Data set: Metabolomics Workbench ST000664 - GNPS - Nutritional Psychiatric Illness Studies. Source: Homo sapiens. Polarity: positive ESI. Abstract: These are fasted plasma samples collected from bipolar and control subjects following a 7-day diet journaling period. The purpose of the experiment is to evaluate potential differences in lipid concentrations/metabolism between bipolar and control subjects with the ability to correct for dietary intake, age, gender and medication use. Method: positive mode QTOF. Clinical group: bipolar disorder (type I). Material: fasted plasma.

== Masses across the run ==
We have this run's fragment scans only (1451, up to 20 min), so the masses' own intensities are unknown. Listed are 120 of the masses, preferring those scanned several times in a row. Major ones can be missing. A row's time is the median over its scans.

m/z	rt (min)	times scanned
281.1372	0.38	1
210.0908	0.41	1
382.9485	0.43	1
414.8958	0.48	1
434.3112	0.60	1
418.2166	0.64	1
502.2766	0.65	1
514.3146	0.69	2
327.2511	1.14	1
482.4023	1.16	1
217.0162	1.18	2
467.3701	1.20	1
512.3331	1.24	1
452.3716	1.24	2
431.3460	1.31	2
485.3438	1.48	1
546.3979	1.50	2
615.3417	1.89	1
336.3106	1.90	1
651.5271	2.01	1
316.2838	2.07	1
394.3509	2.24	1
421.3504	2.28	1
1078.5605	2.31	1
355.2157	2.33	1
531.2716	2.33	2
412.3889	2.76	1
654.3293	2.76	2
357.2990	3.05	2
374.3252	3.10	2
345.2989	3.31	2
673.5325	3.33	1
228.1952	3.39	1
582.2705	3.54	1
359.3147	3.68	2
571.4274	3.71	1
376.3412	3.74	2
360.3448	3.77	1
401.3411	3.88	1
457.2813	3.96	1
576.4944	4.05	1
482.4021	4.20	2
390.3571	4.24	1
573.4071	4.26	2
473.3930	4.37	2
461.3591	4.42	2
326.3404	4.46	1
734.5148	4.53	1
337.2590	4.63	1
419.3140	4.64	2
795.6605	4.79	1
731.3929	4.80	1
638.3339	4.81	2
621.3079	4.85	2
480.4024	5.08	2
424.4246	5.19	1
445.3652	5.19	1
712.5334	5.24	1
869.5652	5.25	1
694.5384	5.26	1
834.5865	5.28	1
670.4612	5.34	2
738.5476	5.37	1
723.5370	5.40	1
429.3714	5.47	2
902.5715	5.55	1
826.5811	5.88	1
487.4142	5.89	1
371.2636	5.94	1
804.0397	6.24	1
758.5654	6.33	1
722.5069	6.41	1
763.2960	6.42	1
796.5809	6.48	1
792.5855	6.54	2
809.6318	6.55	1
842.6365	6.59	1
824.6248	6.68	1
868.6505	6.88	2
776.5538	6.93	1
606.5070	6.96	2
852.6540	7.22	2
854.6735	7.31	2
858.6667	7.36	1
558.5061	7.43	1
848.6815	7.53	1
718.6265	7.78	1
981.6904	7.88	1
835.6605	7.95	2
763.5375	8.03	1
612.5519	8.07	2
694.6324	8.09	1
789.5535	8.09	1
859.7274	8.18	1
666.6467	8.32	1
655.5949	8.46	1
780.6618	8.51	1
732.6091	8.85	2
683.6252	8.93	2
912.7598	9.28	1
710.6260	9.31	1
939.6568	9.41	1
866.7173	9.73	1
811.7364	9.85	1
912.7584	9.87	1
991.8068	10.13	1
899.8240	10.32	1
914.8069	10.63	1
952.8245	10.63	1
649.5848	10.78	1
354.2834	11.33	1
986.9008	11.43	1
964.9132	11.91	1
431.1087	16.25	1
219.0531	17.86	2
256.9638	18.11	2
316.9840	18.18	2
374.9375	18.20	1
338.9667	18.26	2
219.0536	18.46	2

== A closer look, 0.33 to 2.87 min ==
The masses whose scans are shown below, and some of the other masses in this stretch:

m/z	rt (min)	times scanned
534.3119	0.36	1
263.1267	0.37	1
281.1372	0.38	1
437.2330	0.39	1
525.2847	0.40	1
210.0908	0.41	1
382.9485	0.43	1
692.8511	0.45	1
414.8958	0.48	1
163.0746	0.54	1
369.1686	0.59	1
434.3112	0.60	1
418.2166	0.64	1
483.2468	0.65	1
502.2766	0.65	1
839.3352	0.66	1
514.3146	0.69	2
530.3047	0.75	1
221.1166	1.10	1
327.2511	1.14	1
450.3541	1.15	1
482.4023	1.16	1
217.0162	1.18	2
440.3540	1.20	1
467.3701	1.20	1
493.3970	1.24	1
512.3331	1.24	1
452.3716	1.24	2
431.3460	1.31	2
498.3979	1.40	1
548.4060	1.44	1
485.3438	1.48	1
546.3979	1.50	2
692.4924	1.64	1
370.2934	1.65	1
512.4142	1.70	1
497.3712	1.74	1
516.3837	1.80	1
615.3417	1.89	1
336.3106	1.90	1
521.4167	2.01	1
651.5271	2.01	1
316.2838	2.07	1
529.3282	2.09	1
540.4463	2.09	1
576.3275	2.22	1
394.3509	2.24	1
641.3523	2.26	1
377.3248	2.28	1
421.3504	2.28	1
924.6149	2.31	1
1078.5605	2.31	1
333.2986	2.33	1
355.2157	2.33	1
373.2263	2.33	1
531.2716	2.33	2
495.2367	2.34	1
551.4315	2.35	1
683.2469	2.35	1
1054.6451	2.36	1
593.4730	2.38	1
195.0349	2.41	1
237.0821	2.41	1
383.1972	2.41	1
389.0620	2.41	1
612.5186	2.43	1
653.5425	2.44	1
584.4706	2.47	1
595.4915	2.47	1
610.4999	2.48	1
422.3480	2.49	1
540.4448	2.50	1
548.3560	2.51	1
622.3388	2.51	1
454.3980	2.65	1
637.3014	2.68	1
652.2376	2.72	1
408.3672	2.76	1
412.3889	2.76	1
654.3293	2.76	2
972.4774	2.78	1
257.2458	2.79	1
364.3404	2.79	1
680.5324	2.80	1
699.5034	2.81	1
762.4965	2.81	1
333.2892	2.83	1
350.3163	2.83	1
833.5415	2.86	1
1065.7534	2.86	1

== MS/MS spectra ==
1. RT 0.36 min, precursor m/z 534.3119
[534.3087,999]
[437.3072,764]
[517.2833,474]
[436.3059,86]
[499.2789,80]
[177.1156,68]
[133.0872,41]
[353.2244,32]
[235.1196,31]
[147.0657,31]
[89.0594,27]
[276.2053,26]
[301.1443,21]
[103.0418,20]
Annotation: Candidate ion formulas, none certain: C26H49NO8P+, score 0.10. Losses from the precursor: H2O + NH3 to 499.2789.

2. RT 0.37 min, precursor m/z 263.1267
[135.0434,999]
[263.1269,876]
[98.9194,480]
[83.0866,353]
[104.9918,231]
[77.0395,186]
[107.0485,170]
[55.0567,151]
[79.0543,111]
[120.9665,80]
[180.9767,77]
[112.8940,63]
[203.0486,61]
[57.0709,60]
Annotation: Fragments with one fitting formula: 83.0866 C6H11+, 79.0543 C6H7+, 77.0395 C6H5+, 57.0709 C4H9+.

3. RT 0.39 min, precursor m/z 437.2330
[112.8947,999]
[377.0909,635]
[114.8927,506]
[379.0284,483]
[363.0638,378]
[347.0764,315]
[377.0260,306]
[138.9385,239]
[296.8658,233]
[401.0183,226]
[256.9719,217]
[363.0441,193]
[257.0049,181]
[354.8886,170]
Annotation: The ion is C18H38NaO10+. Another ion of the same compound would help confirm this.

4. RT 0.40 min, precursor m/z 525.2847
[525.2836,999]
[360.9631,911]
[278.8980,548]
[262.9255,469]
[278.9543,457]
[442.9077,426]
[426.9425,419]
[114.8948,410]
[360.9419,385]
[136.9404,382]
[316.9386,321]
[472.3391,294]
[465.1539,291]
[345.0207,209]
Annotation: Tentative composition C22H46NaO12+. Another ion of the same compound would help confirm this.

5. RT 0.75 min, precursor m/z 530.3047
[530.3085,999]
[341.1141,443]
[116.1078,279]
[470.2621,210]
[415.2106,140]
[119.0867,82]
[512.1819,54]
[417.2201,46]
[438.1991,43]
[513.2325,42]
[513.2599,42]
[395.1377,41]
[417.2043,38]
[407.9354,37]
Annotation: Fragments with one fitting formula: 119.0867 C9H11+, 116.1078 C6H14NO+.

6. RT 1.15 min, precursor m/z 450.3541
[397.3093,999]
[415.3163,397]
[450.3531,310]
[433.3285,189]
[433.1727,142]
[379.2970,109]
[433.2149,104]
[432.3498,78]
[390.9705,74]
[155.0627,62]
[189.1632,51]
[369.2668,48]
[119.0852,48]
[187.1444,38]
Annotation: Tentative composition C27H48NO4+. (p = 0.76).
Annotated peaks: 119.0852: C9H11+; 189.1632: C14H21+; 379.2970: C27H39O+; 397.3093: C27H41O2+ (2 H2O + NH3 lost); 432.3498: C27H46NO3+ (H2O lost); 433.3285: C27H45O4+ (NH3 lost); 450.3531: C27H48NO4+ (precursor)
Possible structures for C27H44O4 [M+NH4]+ (probability): 3beta,7alpha-Dihydroxy-5-cholestenoate, CC(CCCC(C)C1CCC2C3C(O)C=C4CC(O)CCC4(C)C3CCC12C)C(=O)O 15%; other 85%

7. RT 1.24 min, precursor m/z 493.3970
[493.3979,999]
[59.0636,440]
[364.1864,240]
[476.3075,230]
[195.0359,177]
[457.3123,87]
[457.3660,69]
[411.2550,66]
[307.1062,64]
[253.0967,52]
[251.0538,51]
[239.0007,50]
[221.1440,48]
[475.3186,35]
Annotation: The ion is C29H53N2O4+. Another ion of the same compound would help confirm this.

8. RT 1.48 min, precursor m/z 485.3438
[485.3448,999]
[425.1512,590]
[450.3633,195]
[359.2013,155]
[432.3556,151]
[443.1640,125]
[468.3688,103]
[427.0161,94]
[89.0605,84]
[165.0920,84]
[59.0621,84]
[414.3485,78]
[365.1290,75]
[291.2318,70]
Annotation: Tentative composition C27H49O7+.

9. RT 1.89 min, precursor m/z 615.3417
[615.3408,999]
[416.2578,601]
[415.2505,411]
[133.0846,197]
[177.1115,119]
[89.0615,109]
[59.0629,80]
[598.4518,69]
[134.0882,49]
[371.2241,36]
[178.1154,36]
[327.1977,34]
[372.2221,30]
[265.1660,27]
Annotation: Candidate ion formulas, none certain: C35H52O7P+, score 0.21.

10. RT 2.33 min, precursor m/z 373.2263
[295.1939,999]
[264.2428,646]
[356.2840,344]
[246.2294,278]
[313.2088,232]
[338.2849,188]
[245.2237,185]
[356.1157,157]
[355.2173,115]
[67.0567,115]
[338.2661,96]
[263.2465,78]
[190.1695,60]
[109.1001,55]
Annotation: Losses from the precursor: H2O to 355.2173, C2H4O2 to 313.2088.

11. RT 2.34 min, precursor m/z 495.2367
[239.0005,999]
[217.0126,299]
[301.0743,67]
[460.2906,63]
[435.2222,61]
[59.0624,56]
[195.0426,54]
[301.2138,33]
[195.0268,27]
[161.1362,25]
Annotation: Candidate ion formulas, none certain: C26H39O7S+, score 0.15.

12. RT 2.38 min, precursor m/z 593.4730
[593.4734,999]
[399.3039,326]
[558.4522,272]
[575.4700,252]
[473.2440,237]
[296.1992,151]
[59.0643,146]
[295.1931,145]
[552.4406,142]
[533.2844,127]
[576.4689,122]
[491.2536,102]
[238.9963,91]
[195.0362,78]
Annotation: Tentative composition C36H65O6+. This scan alone may not settle the call.

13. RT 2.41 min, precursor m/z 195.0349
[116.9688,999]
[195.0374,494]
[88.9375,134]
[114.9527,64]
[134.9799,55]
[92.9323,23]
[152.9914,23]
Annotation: Likely inorganic or metal-containing ion. (p = 0.80)

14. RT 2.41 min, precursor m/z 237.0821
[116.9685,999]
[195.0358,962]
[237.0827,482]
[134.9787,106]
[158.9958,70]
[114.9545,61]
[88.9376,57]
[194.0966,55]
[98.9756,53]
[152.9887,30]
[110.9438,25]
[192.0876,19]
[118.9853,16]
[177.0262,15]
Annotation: Likely inorganic or metal-containing ion. (p = 0.93)

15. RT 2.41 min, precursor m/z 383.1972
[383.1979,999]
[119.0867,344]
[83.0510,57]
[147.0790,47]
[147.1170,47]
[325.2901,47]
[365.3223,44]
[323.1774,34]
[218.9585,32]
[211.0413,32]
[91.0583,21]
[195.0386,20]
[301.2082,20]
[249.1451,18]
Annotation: Fragments with one fitting formula: 147.1170 C11H15+, 119.0867 C9H11+.

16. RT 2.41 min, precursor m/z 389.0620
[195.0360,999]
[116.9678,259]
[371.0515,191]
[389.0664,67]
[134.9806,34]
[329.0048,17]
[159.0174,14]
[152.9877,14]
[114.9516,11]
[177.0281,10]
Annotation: The ion at 195.0360 would be the monomer if this is a proton-bound dimer.

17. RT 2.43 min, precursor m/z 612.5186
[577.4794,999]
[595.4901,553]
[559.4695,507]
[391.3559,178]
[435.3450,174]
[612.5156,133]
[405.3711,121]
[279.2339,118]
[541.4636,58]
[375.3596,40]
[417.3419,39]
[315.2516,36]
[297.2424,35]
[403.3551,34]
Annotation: Ion C36H70NO6+, likely [M+NH4]+ of C36H66O6; structure open. (p = 0.86).
Annotated peaks: 279.2339: C18H31O2+; 375.3596: C26H47O+; 391.3559: C26H47O2+; 405.3711: C27H49O2+; 541.4636: C36H61O3+; 559.4695: C36H63O4+ (2 H2O + NH3 lost); 577.4794: C36H65O5+ (H2O + NH3 lost); 595.4901: C36H67O6+ (NH3 lost); 612.5156: C36H70NO6+ (precursor)

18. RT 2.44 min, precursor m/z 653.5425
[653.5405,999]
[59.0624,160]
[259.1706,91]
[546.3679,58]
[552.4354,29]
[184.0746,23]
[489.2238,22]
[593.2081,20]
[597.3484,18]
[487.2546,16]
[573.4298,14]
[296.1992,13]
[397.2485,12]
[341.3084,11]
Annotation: The ion is C38H73N2O6+. Another ion of the same compound would help confirm this.

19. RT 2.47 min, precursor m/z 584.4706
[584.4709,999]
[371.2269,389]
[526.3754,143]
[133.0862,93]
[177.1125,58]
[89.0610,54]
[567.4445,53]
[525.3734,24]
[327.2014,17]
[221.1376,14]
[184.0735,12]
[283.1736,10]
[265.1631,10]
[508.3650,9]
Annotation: [M+NH4]+ of C30H62O9; a weak lead is CCCCCCCCCCCCCCOCCOCCOCCOCCOCCOCCOCCOCCO or something close to it. (p = 0.51).
Annotated peaks: 89.0610: C4H9O2+; 133.0862: C6H13O3+; 177.1125: C8H17O4+; 327.2014: C14H31O8+; 371.2269: C16H35O9+; 567.4445: C30H63O9+ (NH3 lost); 584.4709: C30H66NO9+ (precursor)
Possible structures for C30H62O9 [M+NH4]+ (probability): CCCCCCCCCCCCCCOCCOCCOCCOCCOCCOCCOCCOCCO 39%; CCCCCCCCCCCCC(C)OCCOCCOCCOCCOCCOCCOCCOCCO (in silico) 5%; other 56%

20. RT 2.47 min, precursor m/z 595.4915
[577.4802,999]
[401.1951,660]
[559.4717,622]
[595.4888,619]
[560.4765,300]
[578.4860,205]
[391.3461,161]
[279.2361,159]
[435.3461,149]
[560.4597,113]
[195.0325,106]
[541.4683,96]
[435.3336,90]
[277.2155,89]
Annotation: Appears at about the same time as scan 17, and the two masses fit one molecule, C36H66O6, as [M+NH4]+ there and [M+H]+ here. That would make the ion C36H67O6+.
Annotated peaks: 277.2155: C18H29O2+; 435.3461: C27H47O4+; 559.4717: C36H63O4+ (2 H2O lost); 577.4802: C36H65O5+ (H2O lost); 595.4888: C36H67O6+ (precursor)
Possible structures for C36H66O6 [M+H]+ (probability): CCCCCCC(O)CC=CCCCCCCC(C(=O)O)C(=CCC(O)CCCCCC)CCCCCCCC(=O)O 5%; CCCCCCC(O)CC=CCCCCCCC(C(=O)O)C(=CCCCCCCCCO)CCCCCCCC(=O)O 4%; other 91%

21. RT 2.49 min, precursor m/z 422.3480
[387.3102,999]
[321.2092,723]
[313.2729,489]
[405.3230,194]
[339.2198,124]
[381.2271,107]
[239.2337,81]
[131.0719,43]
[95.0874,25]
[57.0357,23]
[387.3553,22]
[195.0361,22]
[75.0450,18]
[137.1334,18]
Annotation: [M+NH4]+ of C22H44O6; a weak lead is [3-(2,3-dihydroxypropoxy)-2-hydroxypropyl] hexadecanoate, CCCCCCCCCCCCCCCC(=O)OCC(O)COCC(O)CO or something close to it. (p = 0.62). Likely class: Glycerolipids.
Annotated peaks: 313.2729: C19H37O3+; 387.3102: C22H43O5+ (H2O + NH3 lost); 405.3230: C22H45O6+ (NH3 lost)

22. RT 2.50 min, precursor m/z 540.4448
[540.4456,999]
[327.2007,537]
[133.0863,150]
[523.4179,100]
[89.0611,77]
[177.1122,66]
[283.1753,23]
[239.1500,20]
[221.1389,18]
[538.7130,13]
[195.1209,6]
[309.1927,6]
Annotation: Ion C28H62NO8+, likely [M+NH4]+ of C28H58O8; structure open. (p = 0.87).
Annotated peaks: 283.1753: C12H27O7+; 327.2007: C14H31O8+; 523.4179: C28H59O8+ (NH3 lost); 540.4456: C28H62NO8+ (precursor)
Possible structures for C28H58O8 [M+NH4]+ (probability): CCCCCCCCCCCCCCOCCOCCOCCOCCOCCOCCOCCO 26%; CCCCCCCCCCCCC(C)OCCOCCOCCOCCOCCOCCOCCO (in silico) 6%; other 68%

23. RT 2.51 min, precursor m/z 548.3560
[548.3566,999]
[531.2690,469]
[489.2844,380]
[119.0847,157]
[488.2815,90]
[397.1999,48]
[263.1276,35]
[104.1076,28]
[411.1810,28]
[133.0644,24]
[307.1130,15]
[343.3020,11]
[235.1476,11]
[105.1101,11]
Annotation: Tentative composition C26H54NNaO7P+. The selected precursor is its M+2 isotope peak.

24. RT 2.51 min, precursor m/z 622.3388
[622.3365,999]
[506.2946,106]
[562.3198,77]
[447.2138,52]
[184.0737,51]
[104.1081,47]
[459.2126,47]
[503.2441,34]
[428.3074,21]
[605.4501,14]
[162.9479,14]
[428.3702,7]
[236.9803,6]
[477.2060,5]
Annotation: Losses from the precursor: C2H4O2 to 562.3198. Fragments with one fitting formula: 104.1081 C5H14NO+. Possible markers: 104.1081 (choline).

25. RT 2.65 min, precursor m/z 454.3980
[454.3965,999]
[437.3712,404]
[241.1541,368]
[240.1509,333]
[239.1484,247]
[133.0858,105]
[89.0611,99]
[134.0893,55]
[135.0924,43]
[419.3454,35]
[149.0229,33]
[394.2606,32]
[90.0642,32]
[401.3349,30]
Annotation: Tentative composition C24H54NO6+. The selected precursor is its M+2 isotope peak.

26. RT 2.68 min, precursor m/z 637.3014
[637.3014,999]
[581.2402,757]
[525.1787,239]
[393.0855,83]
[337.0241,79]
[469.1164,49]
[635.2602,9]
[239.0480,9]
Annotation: Tentative composition C33H51O8P2+. Another ion of the same compound would help confirm this. (p = 0.76).
Annotated peaks: 393.0855: C15H23O8P2+; 469.1164: C21H27O8P2+; 525.1787: C25H35O8P2+; 581.2402: C29H43O8P2+ (C4H8 lost); 637.3014: C33H51O8P2+ (precursor)

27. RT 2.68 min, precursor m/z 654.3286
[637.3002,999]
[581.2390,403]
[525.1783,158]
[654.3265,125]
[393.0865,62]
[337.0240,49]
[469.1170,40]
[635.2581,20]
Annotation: [M+NH4]+ of C33H50O8P2; best candidate, uncertain: CC(C)(C)c1ccc(OP2(=O)OCC3(CO2)COP(=O)(Oc2ccc(C(C)(C)C)cc2C(C)(C)C)OC3)c(C(C)(C)C)c1. (p = 0.63).
Annotated peaks: 393.0865: C15H23O8P2+; 525.1783: C25H35O8P2+; 581.2390: C29H43O8P2+ (C4H11N lost); 637.3002: C33H51O8P2+ (NH3 lost); 654.3265: C33H54NO8P2+ (precursor)
Possible structures for C33H50O8P2 [M+NH4]+ (probability): CC(C)(C)c1ccc(OP2(=O)OCC3(CO2)COP(=O)(Oc2ccc(C(C)(C)C)cc2C(C)(C)C)OC3)c(C(C)(C)C)c1 63%; other 37%

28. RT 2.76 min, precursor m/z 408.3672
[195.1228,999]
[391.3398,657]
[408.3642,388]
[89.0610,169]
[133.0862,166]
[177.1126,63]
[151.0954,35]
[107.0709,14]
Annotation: [M+NH4]+ of C22H46O5; a weak lead is 2-[2-[2-(2-tetradecoxyethoxy)ethoxy]ethoxy]ethanol, CCCCCCCCCCCCCCOCCOCCOCCOCCO or something close to it. (p = 0.51).
Annotated peaks: 195.1228: C8H19O5+; 391.3398: C22H47O5+ (NH3 lost); 408.3642: C22H50NO5+ (precursor)

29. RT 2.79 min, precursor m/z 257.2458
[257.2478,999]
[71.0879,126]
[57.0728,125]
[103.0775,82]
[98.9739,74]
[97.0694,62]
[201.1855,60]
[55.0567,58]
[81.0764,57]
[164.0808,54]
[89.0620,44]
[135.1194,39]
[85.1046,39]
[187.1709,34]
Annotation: Ion C16H33O2+, likely [M+H]+ of C16H32O2; structure open.

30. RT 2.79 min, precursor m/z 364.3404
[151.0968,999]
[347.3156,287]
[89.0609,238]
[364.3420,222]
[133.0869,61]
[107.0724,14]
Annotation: Likely 2-[2-(2-tetradecoxyethoxy)ethoxy]ethanol, CCCCCCCCCCCCCCOCCOCCOCCO or a close isomer (C20H42O4, [M+NH4]+). (p = 0.72).
Annotated peaks: 151.0968: C6H15O4+; 347.3156: C20H43O4+ (NH3 lost); 364.3420: C20H46NO4+ (precursor)

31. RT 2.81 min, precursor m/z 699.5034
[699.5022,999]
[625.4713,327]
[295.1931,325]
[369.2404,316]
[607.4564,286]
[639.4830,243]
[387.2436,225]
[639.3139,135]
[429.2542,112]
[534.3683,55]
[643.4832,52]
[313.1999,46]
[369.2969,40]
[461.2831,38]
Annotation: Candidate ion formulas, none certain: C38H72N2O7P+, score 0.09. Losses from the precursor: C2H4O2 to 639.4830.

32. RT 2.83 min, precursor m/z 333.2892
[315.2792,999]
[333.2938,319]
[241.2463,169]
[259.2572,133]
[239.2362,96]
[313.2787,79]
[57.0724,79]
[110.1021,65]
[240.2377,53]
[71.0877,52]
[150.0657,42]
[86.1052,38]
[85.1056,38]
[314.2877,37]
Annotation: Candidate ion formulas, none certain: C21H37N2O+, score 0.75. If right, neutral C21H36N2O, [M+H]+. Assuming C21H37N2O+: assigned product ions: 315.2792 C21H35N2+, 239.2362 C16H31O+. Losses from the precursor: H2O to 315.2792.

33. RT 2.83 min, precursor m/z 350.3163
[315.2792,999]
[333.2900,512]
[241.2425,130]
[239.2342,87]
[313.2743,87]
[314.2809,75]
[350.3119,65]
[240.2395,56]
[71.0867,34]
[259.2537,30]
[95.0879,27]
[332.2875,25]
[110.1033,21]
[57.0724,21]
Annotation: Candidate ion formulas, none certain: C21H40N3O+, score 0.79. If right, neutral C21H39N3O, [M+H]+. Assuming C21H40N3O+: fragments: 333.2900 C21H37N2O+, 315.2792 C21H35N2+. Losses from the precursor: NH3 to 333.2900.

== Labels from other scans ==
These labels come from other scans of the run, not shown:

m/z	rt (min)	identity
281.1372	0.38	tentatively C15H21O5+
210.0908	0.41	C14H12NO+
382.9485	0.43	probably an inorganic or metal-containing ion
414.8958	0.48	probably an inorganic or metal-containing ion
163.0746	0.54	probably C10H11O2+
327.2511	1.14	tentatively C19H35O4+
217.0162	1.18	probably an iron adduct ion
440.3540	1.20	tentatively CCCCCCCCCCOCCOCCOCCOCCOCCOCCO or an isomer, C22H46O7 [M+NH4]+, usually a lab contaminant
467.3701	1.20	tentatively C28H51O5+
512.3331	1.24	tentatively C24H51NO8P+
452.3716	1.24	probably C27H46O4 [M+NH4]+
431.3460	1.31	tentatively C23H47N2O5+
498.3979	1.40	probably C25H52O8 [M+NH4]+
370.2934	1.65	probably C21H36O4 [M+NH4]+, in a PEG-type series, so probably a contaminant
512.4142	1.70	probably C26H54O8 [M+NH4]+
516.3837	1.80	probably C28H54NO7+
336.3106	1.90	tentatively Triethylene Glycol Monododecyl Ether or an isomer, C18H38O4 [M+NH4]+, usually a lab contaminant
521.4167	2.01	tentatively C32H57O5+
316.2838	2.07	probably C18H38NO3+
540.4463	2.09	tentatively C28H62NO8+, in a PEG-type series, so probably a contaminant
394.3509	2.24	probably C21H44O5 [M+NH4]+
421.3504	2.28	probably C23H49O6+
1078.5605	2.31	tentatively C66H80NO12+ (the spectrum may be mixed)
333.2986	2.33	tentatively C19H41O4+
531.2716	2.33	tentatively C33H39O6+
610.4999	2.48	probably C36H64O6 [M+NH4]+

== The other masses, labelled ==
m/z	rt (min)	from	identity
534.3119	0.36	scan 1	unlabelled
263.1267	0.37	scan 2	unlabelled
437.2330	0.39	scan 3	probably C18H38NaO10+
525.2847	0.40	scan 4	tentatively C22H46NaO12+
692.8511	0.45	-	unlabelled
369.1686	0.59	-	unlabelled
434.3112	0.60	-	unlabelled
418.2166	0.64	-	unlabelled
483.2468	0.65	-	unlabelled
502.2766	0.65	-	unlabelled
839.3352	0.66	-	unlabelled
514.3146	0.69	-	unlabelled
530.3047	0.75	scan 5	unlabelled
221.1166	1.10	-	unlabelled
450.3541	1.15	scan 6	tentatively C27H48NO4+
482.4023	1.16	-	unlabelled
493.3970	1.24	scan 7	probably C29H53N2O4+
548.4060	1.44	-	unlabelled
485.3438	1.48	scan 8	tentatively C27H49O7+
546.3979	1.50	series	likely an ethoxylated polymer, in a series 44.026 Da apart in neutral mass
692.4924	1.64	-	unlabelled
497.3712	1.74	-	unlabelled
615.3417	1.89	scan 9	unlabelled
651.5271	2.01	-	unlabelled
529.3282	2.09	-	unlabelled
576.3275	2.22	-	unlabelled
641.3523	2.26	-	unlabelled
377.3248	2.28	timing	probably [M+H]+ of the molecule that gives 394.3509 (C21H44O5)
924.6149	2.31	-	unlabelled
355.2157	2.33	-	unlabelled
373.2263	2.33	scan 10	unlabelled
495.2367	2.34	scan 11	unlabelled
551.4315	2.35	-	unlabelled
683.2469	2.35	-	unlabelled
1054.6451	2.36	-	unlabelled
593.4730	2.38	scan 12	tentatively C36H65O6+
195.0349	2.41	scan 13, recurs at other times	probably an inorganic or metal-containing ion (perhaps background, or a peak's tail)
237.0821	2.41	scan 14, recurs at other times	probably an inorganic or metal-containing ion (perhaps background, or a peak's tail)
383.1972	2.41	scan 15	unlabelled
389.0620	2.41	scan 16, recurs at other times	unlabelled (perhaps background, or a peak's tail)
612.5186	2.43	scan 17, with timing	probably [M+NH4]+ of the molecule that gives 595.4915 (C36H66O6)
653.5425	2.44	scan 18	probably C38H73N2O6+
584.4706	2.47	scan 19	tentatively CCCCCCCCCCCCCCOCCOCCOCCOCCOCCOCCOCCOCCO or an isomer, C30H62O9 [M+NH4]+, usually a lab contaminant
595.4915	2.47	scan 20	probably C36H66O6 [M+H]+
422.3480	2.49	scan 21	tentatively [3-(2,3-dihydroxypropoxy)-2-hydroxypropyl] hexadecanoate or an isomer, C22H44O6 [M+NH4]+, usually a lab contaminant
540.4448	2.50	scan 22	probably C28H58O8 [M+NH4]+, in a PEG-type series, so probably a contaminant
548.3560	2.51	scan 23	perhaps an isotope peak of C26H54NNaO7P+
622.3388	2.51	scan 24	unlabelled
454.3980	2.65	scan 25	perhaps an isotope peak of C24H54NO6+
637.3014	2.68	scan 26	tentatively C33H51O8P2+
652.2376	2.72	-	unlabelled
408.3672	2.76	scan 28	tentatively 2-[2-[2-(2-tetradecoxyethoxy)ethoxy]ethoxy]ethanol or an isomer, C22H46O5 [M+NH4]+, usually a lab contaminant
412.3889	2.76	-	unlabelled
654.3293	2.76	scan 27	tentatively CC(C)(C)c1ccc(OP2(=O)OCC3(CO2)COP(=O)(Oc2ccc(C(C)(C)C)cc2C(C)(C)C)OC3)c(C(C)(C)C)c1, C33H50O8P2 [M+NH4]+, usually a lab contaminant
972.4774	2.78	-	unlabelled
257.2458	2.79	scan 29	probably C16H32O2 [M+H]+
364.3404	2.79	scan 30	likely 2-[2-(2-tetradecoxyethoxy)ethoxy]ethanol or an isomer, C20H42O4 [M+NH4]+, usually a lab contaminant
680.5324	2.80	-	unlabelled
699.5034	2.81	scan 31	unlabelled
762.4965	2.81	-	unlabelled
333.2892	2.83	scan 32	unlabelled
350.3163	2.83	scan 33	unlabelled
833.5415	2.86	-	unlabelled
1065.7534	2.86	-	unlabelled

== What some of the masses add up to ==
- At 2.24 min, 2 masses probably come from one molecule, C21H44O5: 394.3509 [M+NH4]+ and 377.3248 [M+H]+.
- At 2.47 min, 2 masses probably come from one molecule, C36H66O6: 595.4915 [M+H]+ and 612.5186 [M+NH4]+.